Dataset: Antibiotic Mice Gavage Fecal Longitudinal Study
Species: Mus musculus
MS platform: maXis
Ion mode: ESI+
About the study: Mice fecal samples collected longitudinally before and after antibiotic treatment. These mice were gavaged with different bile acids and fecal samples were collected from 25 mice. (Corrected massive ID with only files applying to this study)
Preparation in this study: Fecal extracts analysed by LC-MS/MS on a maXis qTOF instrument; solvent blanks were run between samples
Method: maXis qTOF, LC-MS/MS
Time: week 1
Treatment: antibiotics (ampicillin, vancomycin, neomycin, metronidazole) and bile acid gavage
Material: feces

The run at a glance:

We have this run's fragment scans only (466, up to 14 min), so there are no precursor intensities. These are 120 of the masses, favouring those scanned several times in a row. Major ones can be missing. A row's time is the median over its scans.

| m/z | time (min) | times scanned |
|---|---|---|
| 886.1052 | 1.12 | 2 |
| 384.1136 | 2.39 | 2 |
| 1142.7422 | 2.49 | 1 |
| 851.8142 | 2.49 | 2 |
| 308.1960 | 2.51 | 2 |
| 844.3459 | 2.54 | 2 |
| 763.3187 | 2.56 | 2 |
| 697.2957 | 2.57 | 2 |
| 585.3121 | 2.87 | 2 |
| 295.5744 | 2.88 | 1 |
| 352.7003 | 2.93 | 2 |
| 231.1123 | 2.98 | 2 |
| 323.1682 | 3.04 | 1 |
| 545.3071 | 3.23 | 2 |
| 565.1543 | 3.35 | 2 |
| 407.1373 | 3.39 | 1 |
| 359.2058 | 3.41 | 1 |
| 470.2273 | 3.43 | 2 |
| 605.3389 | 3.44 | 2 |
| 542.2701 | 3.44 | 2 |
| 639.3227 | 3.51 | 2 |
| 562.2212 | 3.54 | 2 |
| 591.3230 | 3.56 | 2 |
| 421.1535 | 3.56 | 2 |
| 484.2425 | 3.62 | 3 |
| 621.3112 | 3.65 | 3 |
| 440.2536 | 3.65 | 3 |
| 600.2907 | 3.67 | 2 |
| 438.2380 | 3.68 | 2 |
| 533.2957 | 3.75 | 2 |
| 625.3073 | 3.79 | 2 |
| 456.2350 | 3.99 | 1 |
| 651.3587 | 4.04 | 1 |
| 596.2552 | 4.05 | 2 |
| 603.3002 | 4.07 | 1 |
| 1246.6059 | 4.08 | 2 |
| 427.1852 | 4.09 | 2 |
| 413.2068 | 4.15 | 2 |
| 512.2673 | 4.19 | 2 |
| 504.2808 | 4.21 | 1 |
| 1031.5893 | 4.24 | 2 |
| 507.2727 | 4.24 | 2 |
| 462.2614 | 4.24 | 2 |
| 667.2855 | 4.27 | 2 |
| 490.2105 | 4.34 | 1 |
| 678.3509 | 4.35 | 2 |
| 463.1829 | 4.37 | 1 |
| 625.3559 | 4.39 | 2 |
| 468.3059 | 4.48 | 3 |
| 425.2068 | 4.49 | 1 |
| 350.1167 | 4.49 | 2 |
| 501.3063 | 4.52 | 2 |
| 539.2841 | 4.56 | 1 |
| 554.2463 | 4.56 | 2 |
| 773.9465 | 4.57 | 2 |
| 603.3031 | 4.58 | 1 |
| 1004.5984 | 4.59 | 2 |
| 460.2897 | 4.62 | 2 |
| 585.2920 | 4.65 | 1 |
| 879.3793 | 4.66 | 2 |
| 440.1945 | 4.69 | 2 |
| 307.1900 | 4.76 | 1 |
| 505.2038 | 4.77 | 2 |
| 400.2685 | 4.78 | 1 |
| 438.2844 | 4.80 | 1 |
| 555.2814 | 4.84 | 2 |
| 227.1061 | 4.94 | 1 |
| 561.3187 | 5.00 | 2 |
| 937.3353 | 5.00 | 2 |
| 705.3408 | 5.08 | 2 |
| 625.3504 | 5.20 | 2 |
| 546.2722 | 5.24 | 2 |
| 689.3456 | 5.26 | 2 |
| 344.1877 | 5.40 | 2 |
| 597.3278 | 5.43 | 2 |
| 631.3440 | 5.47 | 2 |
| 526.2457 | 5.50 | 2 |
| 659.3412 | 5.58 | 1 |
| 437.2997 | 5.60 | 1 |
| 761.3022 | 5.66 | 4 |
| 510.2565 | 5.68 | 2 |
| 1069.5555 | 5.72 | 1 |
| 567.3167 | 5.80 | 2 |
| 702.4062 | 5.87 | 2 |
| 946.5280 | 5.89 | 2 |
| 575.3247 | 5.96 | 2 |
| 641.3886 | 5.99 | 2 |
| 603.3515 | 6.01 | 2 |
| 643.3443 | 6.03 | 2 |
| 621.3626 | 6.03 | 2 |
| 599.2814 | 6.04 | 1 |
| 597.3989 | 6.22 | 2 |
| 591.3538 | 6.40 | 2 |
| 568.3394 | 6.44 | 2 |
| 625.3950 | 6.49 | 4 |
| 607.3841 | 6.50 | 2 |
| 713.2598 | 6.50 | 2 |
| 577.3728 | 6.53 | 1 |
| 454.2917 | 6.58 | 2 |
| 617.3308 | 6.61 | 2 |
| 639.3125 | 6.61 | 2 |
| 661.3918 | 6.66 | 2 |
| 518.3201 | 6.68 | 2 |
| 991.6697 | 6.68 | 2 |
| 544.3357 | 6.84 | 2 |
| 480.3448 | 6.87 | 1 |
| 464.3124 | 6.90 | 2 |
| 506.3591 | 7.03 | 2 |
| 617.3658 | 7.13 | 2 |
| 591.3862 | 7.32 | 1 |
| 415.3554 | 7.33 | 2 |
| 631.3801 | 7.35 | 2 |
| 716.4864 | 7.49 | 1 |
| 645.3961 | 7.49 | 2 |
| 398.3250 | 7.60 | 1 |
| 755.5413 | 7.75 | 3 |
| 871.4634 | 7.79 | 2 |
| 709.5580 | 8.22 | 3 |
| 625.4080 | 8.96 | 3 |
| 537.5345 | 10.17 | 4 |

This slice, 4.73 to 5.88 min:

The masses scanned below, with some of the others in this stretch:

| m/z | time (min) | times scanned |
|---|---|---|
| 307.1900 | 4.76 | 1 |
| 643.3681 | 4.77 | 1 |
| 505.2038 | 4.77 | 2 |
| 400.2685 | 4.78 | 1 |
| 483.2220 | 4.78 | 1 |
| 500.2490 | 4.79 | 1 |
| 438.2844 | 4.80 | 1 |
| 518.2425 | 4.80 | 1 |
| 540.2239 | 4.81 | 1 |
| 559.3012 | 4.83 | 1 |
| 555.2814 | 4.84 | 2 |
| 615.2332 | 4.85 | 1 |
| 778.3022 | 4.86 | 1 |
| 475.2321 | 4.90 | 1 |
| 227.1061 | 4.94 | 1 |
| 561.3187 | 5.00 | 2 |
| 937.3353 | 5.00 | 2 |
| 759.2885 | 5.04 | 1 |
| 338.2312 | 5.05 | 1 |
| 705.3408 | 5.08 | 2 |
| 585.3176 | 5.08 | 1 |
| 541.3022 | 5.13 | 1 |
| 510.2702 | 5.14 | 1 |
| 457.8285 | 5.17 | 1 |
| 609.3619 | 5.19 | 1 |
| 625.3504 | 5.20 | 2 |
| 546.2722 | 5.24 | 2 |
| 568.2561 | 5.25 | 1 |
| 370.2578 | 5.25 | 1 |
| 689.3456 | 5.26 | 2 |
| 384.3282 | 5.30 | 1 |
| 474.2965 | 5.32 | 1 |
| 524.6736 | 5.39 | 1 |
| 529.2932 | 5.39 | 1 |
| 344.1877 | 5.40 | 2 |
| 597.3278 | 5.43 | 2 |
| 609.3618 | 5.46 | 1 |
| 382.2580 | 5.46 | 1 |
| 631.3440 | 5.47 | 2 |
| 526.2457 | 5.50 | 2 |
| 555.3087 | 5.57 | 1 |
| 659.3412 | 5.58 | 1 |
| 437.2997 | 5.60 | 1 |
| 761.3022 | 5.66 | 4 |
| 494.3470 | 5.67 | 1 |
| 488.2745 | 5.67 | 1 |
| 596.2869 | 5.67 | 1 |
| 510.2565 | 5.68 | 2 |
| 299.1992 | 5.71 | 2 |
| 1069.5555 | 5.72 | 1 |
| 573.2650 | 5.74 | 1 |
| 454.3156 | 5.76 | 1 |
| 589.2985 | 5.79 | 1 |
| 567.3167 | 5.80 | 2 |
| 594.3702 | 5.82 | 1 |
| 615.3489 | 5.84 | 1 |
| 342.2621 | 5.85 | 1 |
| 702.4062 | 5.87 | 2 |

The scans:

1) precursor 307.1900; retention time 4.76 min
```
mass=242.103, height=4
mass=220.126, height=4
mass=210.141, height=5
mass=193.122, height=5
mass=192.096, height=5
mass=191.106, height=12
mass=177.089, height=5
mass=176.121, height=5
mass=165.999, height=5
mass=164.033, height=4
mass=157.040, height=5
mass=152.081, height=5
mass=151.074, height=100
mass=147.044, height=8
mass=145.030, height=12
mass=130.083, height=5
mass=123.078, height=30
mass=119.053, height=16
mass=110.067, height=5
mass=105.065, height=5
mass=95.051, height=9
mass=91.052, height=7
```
Ion formula probably C18H27O4+. Much of the strong signal is not assigned to this ion.

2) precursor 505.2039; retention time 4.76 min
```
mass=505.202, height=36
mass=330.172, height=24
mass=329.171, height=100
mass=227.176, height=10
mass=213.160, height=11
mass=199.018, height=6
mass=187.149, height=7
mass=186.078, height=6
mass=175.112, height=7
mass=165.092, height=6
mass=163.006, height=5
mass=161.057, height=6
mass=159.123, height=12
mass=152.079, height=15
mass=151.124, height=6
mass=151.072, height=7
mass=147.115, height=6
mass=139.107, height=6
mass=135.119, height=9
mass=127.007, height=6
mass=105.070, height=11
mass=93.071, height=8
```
The ion is C24H34NaO10+. This scan alone may not settle the call. (p = 0.90).
Assigned peaks:
  m/z 505.202 C24H34NaO10+ precursor
  m/z 329.171 C18H26NaO4+
  m/z 175.112 C12H15O+
  m/z 161.057 C8H10NaO2+
  m/z 151.072 C7H12NaO2+
  m/z 105.070 C8H9+

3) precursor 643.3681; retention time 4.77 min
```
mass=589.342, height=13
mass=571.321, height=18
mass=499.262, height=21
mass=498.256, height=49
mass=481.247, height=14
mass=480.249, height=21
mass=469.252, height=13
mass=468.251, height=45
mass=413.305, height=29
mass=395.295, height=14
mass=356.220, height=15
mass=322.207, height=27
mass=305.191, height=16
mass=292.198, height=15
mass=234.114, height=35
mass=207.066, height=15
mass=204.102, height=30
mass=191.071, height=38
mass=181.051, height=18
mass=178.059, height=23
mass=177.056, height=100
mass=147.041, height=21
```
Not annotated.

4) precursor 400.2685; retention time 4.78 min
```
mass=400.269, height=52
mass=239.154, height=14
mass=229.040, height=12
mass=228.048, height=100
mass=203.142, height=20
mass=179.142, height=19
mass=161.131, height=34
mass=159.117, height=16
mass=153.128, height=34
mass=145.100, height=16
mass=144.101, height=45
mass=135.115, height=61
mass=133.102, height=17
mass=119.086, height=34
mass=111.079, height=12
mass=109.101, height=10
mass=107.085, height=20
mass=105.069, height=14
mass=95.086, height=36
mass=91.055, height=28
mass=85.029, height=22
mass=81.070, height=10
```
Ion formula probably C21H38NO6+.

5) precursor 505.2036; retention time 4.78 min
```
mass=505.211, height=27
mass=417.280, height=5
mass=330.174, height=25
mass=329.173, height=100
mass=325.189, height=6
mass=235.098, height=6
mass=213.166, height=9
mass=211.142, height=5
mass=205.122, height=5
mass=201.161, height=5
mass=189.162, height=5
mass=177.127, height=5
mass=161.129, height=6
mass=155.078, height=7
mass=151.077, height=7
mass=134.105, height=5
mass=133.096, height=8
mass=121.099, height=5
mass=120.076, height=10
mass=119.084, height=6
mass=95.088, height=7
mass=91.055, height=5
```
The ion is C24H34NaO10+. This scan alone may not settle the call. (p = 0.90).
Assigned peaks:
  m/z 329.173 C18H26NaO4+
  m/z 205.122 C13H17O2+
  m/z 177.127 C12H17O+

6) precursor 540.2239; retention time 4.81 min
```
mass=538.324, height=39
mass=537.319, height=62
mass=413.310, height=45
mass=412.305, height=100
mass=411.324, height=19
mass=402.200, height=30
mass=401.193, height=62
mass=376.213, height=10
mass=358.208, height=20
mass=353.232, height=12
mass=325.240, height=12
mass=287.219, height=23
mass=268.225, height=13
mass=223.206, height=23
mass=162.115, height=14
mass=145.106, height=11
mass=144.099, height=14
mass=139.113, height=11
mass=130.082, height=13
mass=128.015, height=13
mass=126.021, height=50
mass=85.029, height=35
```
Ion formula probably C24H39NNaO9S+. This ion alone may not settle the call.

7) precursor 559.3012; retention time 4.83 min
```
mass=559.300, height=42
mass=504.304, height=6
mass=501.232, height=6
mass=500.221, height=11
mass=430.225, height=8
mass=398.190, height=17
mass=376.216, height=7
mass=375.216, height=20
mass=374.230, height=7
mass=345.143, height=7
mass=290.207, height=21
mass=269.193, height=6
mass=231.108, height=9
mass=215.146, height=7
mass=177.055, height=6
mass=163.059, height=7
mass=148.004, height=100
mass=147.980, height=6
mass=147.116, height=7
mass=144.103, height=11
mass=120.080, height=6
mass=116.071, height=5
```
C25H48N2NaO8S+; most likely C25H48N2O8S as [M+Na]+. No structure assigned. (p = 0.85).
Possible structures for C25H48N2O8S [M+Na]+ (probability):
  0.22 C[N+](C)(C)CC(CC(=O)[O-])OC(=O)CCCCCCCCCCCCCCC(=O)NCCS(=O)(=O)O (in silico)
  0.78 not listed
Assigned peaks:
  m/z 559.300 C25H48N2NaO8S+ precursor
  m/z 376.216 C18H34NO5S+
  m/z 290.207 C16H29NNaO2+
  m/z 269.193 C16H29OS+
  m/z 215.146 C12H23OS+
  m/z 177.055 C10H9O3+
  m/z 163.059 C6H11O5+
  m/z 147.116 C11H15+
  m/z 120.080 C8H10N+
  m/z 116.071 C5H10NO2+

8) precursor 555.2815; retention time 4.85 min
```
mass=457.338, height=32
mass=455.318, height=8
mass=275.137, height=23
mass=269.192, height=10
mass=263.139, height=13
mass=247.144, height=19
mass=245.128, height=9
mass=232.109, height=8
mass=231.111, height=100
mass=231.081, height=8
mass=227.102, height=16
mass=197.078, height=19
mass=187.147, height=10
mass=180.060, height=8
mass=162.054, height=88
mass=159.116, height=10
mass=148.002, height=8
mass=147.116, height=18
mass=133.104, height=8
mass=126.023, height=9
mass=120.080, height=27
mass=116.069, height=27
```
C29H39N4O7+; most likely C29H38N4O7 as [M+H]+. No structure assigned. This scan alone may not settle the call. (p = 0.80).
Possible structures for C29H38N4O7 [M+H]+ (probability):
  0.10 CC(C)CC(N)C(=O)NC(C(=O)NC(Cc1ccccc1)C(=O)N1CCCC1C(=O)O)C(O)c1ccc(O)cc1 (in silico)
  0.90 not listed
Assigned peaks:
  m/z 263.139 C14H19N2O3+
  m/z 247.144 C14H19N2O2+
  m/z 245.128 C14H17N2O2+
  m/z 231.111 C13H15N2O2+
  m/z 231.081 C17H11O+
  m/z 227.102 C10H15N2O4+
  m/z 187.147 C14H19+
  m/z 162.054 C9H8NO2+
  m/z 159.116 C12H15+
  m/z 147.116 C11H15+
  m/z 120.080 C8H10N+

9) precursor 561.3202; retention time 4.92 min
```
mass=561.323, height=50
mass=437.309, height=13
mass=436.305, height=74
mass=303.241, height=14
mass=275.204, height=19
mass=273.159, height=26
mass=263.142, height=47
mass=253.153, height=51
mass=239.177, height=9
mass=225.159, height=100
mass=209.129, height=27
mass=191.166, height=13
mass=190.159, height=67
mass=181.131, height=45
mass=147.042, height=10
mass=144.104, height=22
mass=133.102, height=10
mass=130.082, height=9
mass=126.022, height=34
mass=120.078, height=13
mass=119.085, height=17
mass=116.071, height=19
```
Low-mass fragments fit 119.085 C9H11+, 116.071 C5H10NO2+.

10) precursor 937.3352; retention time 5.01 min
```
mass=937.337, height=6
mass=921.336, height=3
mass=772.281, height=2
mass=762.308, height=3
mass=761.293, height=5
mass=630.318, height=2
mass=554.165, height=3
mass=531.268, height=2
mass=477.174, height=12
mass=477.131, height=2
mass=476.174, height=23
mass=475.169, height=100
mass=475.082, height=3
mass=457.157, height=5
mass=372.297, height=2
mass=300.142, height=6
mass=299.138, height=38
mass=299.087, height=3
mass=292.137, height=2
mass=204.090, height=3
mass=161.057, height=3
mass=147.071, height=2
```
Tentatively Bilirubin diglucuronide, C=CC1=C(C)C(=Cc2[nH]c(Cc3[nH]c(C=C4NC(=O)C(C)=C4C=C)c(C)c3CCC(=O)OC3OC(C(=O)O)C(O)C(O)C3O)c(CCC(=O)OC3OC(C(=O)O)C(O)C(O)C3O)c2C)NC1=O or a related isomer (C45H52N4O18, [M+H]+). (p = 0.52).
Possible structures for C45H52N4O18 [M+H]+ (probability):
  0.30 Bilirubin diglucuronide, C=CC1=C(C)C(=Cc2[nH]c(Cc3[nH]c(C=C4NC(=O)C(C)=C4C=C)c(C)c3CCC(=O)OC3OC(C(=O)O)C(O)C(O)C3O)c(CCC(=O)OC3OC(C(=O)O)C(O)C(O)C3O)c2C)NC1=O
  0.04 C=CC1=C(C)C(OC(=O)C2OC(O)C(O)C(O)C2O)=NC1=Cc1[nH]c(Cc2[nH]c(C=C3N=C(OC(=O)C4OC(O)C(O)C(O)C4O)C(C=C)=C3C)c(C)c2CCC(=O)O)c(CCC(=O)O)c1C
  0.66 not listed
Assigned peaks:
  m/z 937.337 C45H53N4O18+ precursor
  m/z 299.138 C17H19N2O3+

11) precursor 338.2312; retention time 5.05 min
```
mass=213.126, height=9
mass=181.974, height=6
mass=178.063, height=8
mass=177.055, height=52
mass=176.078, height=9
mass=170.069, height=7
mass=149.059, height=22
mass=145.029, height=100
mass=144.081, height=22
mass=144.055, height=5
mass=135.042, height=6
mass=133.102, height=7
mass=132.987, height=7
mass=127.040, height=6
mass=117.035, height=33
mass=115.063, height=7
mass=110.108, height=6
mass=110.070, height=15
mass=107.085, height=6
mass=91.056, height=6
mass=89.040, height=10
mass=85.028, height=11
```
Ion formula probably C19H32NO4+. (p = 0.70).
Assigned peaks:
  m/z 177.055 C10H9O3+
  m/z 149.059 C9H9O2+
  m/z 145.029 C9H5O2+
  m/z 133.102 C10H13+
  m/z 127.040 C6H7O3+
  m/z 107.085 C8H11+
  m/z 85.028 C4H5O2+

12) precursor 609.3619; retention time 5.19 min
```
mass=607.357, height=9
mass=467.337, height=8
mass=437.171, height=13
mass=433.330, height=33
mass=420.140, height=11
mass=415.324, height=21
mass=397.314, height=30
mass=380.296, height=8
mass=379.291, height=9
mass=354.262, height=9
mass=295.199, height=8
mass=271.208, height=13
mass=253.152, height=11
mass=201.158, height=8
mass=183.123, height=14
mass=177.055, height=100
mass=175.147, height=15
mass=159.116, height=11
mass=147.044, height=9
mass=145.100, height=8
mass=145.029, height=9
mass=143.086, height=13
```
Precursor loses C6H8O6 to 433.330. Low-mass fragments fit 159.116 C12H15+, 143.086 C11H11+.

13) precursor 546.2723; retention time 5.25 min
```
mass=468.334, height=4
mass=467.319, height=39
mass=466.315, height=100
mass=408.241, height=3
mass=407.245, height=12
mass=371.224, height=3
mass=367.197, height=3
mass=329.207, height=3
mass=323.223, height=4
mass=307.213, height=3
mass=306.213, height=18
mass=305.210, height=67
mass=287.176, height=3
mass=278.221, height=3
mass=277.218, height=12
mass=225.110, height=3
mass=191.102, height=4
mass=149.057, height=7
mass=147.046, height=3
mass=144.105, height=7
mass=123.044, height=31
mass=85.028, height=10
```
C26H44NO9S+; most likely C26H43NO9S as [M+H]+. No structure assigned. (p = 0.93).
Possible structures for C26H43NO9S [M+H]+ (probability):
  0.22 C[N+](C)(C)CC(CC(=O)[O-])OC(=O)CCCCCCCCCCCCc1cc(O)cc(OS(=O)(=O)O)c1 (in silico)
  0.78 not listed
Assigned peaks:
  m/z 466.315 C26H44NO6+ loss of SO3
  m/z 407.245 C20H39O6S+
  m/z 305.210 C19H29O3+
  m/z 123.044 C7H7O2+
  m/z 85.028 C4H5O2+

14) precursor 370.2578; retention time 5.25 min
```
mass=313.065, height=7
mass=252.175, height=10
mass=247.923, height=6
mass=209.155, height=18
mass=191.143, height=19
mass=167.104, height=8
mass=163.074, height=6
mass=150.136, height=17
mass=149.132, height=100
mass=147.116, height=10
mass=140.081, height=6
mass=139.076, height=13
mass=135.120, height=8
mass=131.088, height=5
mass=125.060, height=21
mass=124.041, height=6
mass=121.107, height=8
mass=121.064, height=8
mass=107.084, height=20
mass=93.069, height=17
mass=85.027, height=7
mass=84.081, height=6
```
Ion formula probably C20H36NO5+. (p = 0.80).
Assigned peaks:
  m/z 252.175 C18H22N+
  m/z 191.143 C13H19O+
  m/z 149.132 C11H17+
  m/z 147.116 C11H15+
  m/z 139.076 C8H11O2+
  m/z 125.060 C7H9O2+
  m/z 121.064 C8H9O+
  m/z 93.069 C7H9+
  m/z 84.081 C5H10N+

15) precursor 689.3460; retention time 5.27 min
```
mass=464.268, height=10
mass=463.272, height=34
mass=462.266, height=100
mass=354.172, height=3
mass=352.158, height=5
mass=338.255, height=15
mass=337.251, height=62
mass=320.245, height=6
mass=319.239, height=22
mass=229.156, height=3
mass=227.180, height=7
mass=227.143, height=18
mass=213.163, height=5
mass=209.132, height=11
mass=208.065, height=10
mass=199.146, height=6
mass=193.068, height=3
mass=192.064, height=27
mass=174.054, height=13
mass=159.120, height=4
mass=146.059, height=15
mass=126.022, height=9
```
Ion formula probably C36H53N2O9S+. (p = 0.53).
Possible structures for C36H52N2O9S [M+H]+ (probability):
  0.16 CC(CCC(=O)NCCS(=O)(=O)O)C1CCC2C3C(O)CC4CC(OC(=O)CC5C(=O)Nc6ccccc65)CCC4(C)C3CC(O)C12C (in silico)
  0.84 not listed
Assigned peaks:
  m/z 227.180 C17H23+
  m/z 227.143 C16H19O+
  m/z 213.163 C16H21+
  m/z 192.064 C10H10NO3+
  m/z 174.054 C10H8NO2+
  m/z 146.059 C9H8NO+
  m/z 126.022 C2H8NO3S+

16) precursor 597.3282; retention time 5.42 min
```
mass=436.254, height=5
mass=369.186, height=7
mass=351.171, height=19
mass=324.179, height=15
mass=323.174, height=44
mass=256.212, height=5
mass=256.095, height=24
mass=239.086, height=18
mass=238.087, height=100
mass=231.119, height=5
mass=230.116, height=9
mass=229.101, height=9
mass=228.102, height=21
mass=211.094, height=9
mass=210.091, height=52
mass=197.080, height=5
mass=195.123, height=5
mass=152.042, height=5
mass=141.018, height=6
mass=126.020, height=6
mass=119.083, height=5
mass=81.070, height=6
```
Ion formula probably C32H45N4O7+. This ion alone may not settle the call. (p = 0.71).
Assigned peaks:
  m/z 351.171 C21H23N2O3+
  m/z 323.174 C20H23N2O2+
  m/z 238.087 C15H12NO2+
  m/z 228.102 C14H14NO2+
  m/z 210.091 C14H12NO+
  m/z 197.080 C10H13O4+
  m/z 141.018 C6H5O4+
  m/z 81.070 C6H9+

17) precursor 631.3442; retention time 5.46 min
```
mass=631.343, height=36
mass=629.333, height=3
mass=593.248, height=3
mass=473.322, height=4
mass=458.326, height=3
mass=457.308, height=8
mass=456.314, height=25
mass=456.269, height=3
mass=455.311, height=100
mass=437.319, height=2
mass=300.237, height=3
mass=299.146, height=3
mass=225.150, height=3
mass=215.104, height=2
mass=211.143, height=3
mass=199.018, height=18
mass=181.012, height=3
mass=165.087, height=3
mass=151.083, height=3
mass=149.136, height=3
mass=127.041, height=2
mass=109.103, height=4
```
C33H52NaO10+; most likely C33H52O10 as [M+Na]+. No structure assigned. (p = 0.81). Likely class: Steroids and steroid derivatives.
Assigned peaks:
  m/z 631.343 C33H52NaO10+ precursor
  m/z 473.322 C27H46NaO5+
  m/z 455.311 C27H44NaO4+

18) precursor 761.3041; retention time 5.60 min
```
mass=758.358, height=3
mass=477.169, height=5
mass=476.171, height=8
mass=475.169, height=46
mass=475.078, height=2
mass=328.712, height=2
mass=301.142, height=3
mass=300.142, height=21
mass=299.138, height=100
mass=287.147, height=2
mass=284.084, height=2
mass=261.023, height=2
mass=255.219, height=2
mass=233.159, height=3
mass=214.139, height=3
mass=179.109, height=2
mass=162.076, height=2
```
Tentatively Bilirubin glucuronide, C=CC1=C(C)C(=Cc2[nH]c(Cc3[nH]c(C=C4NC(=O)C(C)=C4C=C)c(C)c3CCC(=O)O)c(CCC(=O)OC3OC(C(=O)O)C(O)C(O)C3O)c2C)NC1=O or a related isomer (C39H44N4O12, [M+H]+). (p = 0.52).
Possible structures for C39H44N4O12 [M+H]+ (probability):
  0.23 Bilirubin glucuronide, C=CC1=C(C)C(=Cc2[nH]c(Cc3[nH]c(C=C4NC(=O)C(C)=C4C=C)c(C)c3CCC(=O)O)c(CCC(=O)OC3OC(C(=O)O)C(O)C(O)C3O)c2C)NC1=O
  0.21 mono(glucosyluronic acid)bilirubin, C=CC1=C(C)C(=Cc2[nH]c(Cc3[nH]c(C=C4NC(=O)C(C)=C4C=C)c(C)c3CCC(=O)OC3OC(C(=O)O)C(O)C(O)C3O)c(CCC(=O)O)c2C)NC1=O
  0.03 C=CC1=C(C)C(=Cc2[nH]c(Cc3[nH]c(C=C4NC(=O)C(C)=C4C=C)c(C)c3CCC(=O)O)c(CCC(=O)OC3C(O)C(O)OC(C(=O)O)C3O)c2C)NC1=O
  0.03 C=CC1=C(C)C(=Cc2[nH]c(Cc3[nH]c(C=C4NC(=O)C(C)=C4C=C)c(C)c3CCC(=O)O)c(CCC(=O)OC3C(O)OC(C(=O)O)C(O)C3O)c2C)NC1=O
  0.50 not listed
Assigned peaks:
  m/z 299.138 C17H19N2O3+

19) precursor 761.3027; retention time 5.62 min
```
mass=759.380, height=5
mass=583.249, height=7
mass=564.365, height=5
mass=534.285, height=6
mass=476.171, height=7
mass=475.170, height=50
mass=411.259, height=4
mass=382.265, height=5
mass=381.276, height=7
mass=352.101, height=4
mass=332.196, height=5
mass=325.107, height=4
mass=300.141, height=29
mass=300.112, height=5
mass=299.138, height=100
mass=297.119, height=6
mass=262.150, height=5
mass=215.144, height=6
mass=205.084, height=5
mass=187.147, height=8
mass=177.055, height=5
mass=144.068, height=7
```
Ion formula probably C39H45N4O12+. (p = 0.59).
Possible structures for C39H44N4O12 [M+H]+ (probability):
  0.23 Bilirubin glucuronide, C=CC1=C(C)C(=Cc2[nH]c(Cc3[nH]c(C=C4NC(=O)C(C)=C4C=C)c(C)c3CCC(=O)O)c(CCC(=O)OC3OC(C(=O)O)C(O)C(O)C3O)c2C)NC1=O
  0.11 mono(glucosyluronic acid)bilirubin, C=CC1=C(C)C(=Cc2[nH]c(Cc3[nH]c(C=C4NC(=O)C(C)=C4C=C)c(C)c3CCC(=O)OC3OC(C(=O)O)C(O)C(O)C3O)c(CCC(=O)O)c2C)NC1=O
  0.05 C=CC1=C(C)C(=Cc2[nH]c(Cc3[nH]c(C=C4NC(=O)C(C)=C4C=C)c(C)c3CCC(=O)O)c(CCC(=O)OC3C(O)OC(C(=O)O)C(O)C3O)c2C)NC1=O
  0.61 not listed
Assigned peaks:
  m/z 534.285 C32H40NO6+
  m/z 475.170 C23H27N2O9+
  m/z 352.101 C16H18NO8+
  m/z 332.196 C18H26N3O3+
  m/z 300.112 C19H14N3O+
  m/z 299.138 C17H19N2O3+
  m/z 215.144 C15H19O+
  m/z 187.147 C14H19+
  m/z 177.055 C10H9O3+

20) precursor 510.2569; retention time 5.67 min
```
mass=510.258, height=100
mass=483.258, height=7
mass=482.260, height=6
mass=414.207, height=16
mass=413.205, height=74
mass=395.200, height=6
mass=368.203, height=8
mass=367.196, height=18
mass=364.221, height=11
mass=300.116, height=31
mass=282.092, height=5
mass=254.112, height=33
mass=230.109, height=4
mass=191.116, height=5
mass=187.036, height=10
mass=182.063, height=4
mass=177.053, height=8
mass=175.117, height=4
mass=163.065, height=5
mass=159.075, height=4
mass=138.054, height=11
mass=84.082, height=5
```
C26H37N3NaO6+; most likely C26H37N3O6 as [M+Na]+. No structure assigned. This scan alone may not settle the call. (p = 0.74).
Assigned peaks:
  m/z 510.258 C26H37N3NaO6+ precursor
  m/z 482.260 C25H37N3NaO5+ loss of CO
  m/z 368.203 C17H31NNaO6+
  m/z 300.116 C10H19N3NaO6+
  m/z 254.112 C11H16N3O4+
  m/z 230.109 C7H17N3NaO4+
  m/z 191.116 C9H16N2NaO+
  m/z 187.036 C9H8NaO3+
  m/z 177.053 C8H10NaO3+
  m/z 159.075 C6H11N2O3+
  m/z 138.054 C7H8NO2+

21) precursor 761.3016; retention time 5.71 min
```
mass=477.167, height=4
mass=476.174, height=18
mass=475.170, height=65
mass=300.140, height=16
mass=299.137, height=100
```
Tentatively Bilirubin glucuronide, C=CC1=C(C)C(=Cc2[nH]c(Cc3[nH]c(C=C4NC(=O)C(C)=C4C=C)c(C)c3CCC(=O)O)c(CCC(=O)OC3OC(C(=O)O)C(O)C(O)C3O)c2C)NC1=O or a related isomer (C39H44N4O12, [M+H]+). (p = 0.53). Likely class: Tetrapyrroles and derivatives.
Possible structures for C39H44N4O12 [M+H]+ (probability):
  0.23 Bilirubin glucuronide, C=CC1=C(C)C(=Cc2[nH]c(Cc3[nH]c(C=C4NC(=O)C(C)=C4C=C)c(C)c3CCC(=O)O)c(CCC(=O)OC3OC(C(=O)O)C(O)C(O)C3O)c2C)NC1=O
  0.21 mono(glucosyluronic acid)bilirubin, C=CC1=C(C)C(=Cc2[nH]c(Cc3[nH]c(C=C4NC(=O)C(C)=C4C=C)c(C)c3CCC(=O)OC3OC(C(=O)O)C(O)C(O)C3O)c(CCC(=O)O)c2C)NC1=O
  0.03 C=CC1=C(C)C(=Cc2[nH]c(Cc3[nH]c(C=C4NC(=O)C(C)=C4C=C)c(C)c3CCC(=O)O)c(CCC(=O)OC3C(O)C(O)OC(C(=O)O)C3O)c2C)NC1=O
  0.03 C=CC1=C(C)C(=Cc2[nH]c(Cc3[nH]c(C=C4NC(=O)C(C)=C4C=C)c(C)c3CCC(=O)O)c(CCC(=O)OC3C(O)OC(C(=O)O)C(O)C3O)c2C)NC1=O
  0.50 not listed
Assigned peaks:
  m/z 475.170 C23H27N2O9+
  m/z 299.137 C17H19N2O3+

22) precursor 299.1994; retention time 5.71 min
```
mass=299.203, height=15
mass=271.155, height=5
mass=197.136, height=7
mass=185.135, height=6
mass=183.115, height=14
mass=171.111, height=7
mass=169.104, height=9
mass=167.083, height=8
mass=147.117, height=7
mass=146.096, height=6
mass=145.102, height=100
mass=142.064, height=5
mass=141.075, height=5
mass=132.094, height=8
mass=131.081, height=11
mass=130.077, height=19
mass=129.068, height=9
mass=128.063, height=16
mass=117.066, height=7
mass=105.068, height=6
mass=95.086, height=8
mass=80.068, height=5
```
Low-mass fragments fit 147.117 C11H15+, 145.102 C11H13+.

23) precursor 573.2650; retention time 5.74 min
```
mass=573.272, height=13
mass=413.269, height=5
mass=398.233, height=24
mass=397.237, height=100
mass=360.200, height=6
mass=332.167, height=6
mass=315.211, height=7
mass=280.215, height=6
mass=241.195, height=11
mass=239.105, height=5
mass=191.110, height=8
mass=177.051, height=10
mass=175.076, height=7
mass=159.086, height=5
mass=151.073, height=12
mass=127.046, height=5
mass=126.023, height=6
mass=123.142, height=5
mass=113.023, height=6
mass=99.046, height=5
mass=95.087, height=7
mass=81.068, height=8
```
Ion formula probably C29H42NaO10+. (p = 0.55).
Assigned peaks:
  m/z 573.272 C29H42NaO10+ precursor
  m/z 413.269 C26H37O4+
  m/z 397.237 C25H33O4+
  m/z 315.211 C24H27+
  m/z 241.195 C18H25+
  m/z 239.105 C14H16NaO2+
  m/z 177.051 C8H10NaO3+
  m/z 175.076 C11H11O2+
  m/z 151.073 C7H12NaO2+
  m/z 113.023 C5H5O3+

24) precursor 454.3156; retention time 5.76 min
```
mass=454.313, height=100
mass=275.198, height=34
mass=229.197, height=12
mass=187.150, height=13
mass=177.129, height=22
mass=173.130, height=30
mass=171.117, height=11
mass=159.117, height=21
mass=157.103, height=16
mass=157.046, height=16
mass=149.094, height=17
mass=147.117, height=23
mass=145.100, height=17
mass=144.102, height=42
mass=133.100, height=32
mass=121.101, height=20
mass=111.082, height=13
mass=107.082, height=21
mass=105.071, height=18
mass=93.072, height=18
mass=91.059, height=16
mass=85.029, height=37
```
[M+H]+ of CAR 18:3;O2, C25H43NO6 (rule-based lipid annotation). The places of the oxygens and of any double bond are not determined.
Assigned peaks:
  m/z 454.313 C25H44NO6+ precursor
  m/z 275.198 C18H27O2+
  m/z 171.117 C13H15+
  m/z 159.117 C12H15+
  m/z 147.117 C11H15+
  m/z 145.100 C11H13+
  m/z 144.102 C7H14NO2+
  m/z 133.100 C10H13+
  m/z 121.101 C9H13+
  m/z 85.029 C4H5O2+

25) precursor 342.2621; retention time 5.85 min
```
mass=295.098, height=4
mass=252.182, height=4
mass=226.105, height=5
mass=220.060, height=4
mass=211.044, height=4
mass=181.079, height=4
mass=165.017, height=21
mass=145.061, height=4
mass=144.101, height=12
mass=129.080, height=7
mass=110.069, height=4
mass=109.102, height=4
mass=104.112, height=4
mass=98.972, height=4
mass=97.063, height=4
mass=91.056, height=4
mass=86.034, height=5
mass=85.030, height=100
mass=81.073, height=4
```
Ion formula probably C19H36NO4+.

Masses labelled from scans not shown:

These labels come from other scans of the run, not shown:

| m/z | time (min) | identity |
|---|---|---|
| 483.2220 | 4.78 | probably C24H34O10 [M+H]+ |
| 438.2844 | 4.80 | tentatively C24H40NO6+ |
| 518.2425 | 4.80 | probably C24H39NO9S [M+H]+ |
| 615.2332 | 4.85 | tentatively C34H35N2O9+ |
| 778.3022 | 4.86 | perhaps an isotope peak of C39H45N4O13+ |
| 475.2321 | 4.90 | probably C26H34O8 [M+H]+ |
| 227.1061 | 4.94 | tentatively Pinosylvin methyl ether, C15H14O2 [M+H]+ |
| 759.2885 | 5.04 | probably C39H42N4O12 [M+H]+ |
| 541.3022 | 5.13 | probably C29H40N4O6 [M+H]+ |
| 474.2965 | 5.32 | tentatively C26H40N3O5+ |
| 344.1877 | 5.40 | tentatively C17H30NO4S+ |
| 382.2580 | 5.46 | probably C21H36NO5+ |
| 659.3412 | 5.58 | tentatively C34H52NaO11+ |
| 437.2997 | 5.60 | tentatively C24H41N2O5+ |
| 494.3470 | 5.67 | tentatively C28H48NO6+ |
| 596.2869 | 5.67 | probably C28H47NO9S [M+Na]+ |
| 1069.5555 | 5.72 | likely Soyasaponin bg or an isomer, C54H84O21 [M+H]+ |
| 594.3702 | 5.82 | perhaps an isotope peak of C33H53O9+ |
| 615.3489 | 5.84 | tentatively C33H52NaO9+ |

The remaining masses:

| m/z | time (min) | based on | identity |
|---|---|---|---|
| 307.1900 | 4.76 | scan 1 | tentatively C18H27O4+ (the spectrum may be mixed) |
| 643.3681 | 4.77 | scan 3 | no label |
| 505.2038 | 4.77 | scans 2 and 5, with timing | probably [M+Na]+ of the molecule that gives 483.2220 (C24H34O10) |
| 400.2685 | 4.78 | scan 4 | tentatively C21H38NO6+ |
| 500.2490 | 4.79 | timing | probably [M+NH4]+ of the molecule that gives 483.2220 (C24H34O10) |
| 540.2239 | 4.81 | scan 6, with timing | probably [M+Na]+ of the molecule that gives 518.2425 (C24H39NO9S) |
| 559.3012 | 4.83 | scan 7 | probably C25H48N2O8S [M+Na]+ |
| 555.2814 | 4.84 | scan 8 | probably C29H38N4O7 [M+H]+ |
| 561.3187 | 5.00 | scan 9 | no label |
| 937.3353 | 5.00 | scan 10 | tentatively Bilirubin diglucuronide or an isomer, C45H52N4O18 [M+H]+ |
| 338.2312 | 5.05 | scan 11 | tentatively C19H32NO4+ |
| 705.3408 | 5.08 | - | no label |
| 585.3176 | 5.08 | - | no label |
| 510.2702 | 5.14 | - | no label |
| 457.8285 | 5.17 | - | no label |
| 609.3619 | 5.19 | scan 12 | no label |
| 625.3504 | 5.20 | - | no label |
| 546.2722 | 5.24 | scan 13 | probably C26H43NO9S [M+H]+ |
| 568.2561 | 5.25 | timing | probably [M+Na]+ of the molecule that gives 546.2722 (C26H43NO9S) |
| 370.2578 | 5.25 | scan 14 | tentatively C20H36NO5+ |
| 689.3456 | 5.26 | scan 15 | tentatively C36H53N2O9S+ |
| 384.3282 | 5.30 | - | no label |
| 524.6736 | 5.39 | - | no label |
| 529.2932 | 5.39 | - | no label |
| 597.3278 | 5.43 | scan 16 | tentatively C32H45N4O7+ |
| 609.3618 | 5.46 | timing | probably [M+H]+ of the molecule that gives 631.3440 (C33H52O10) |
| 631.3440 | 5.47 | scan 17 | probably C33H52O10 [M+Na]+ |
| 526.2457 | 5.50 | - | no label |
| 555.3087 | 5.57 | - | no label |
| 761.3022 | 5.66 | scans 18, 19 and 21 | tentatively Bilirubin glucuronide or an isomer, C39H44N4O12 [M+H]+ |
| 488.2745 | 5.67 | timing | probably [M+H]+ of the molecule that gives 510.2565 (C26H37N3O6) |
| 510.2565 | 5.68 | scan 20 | probably C26H37N3O6 [M+Na]+ |
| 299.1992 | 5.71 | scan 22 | no label |
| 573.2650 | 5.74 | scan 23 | tentatively C29H42NaO10+ |
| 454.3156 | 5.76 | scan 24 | CAR 18:3;O2, C25H43NO6 [M+H]+ |
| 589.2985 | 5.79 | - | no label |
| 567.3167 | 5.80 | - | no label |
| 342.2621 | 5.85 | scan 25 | tentatively C19H36NO4+ |
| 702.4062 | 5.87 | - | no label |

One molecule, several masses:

- At 4.78 min, 3 masses probably come from one molecule, C24H34O10: 483.2220 [M+H]+, 505.2038 [M+Na]+ and 500.2490 [M+NH4]+.
- At 4.80 min, 2 masses probably come from one molecule, C24H39NO9S: 518.2425 [M+H]+ and 540.2239 [M+Na]+.
- At 5.24 min, 2 masses probably come from one molecule, C26H43NO9S: 546.2722 [M+H]+ and 568.2561 [M+Na]+.
- At 5.47 min, 2 masses probably come from one molecule, C33H52O10: 631.3440 [M+Na]+ and 609.3618 [M+H]+.
- At 5.68 min, 2 masses probably come from one molecule, C26H37N3O6: 510.2565 [M+Na]+ and 488.2745 [M+H]+.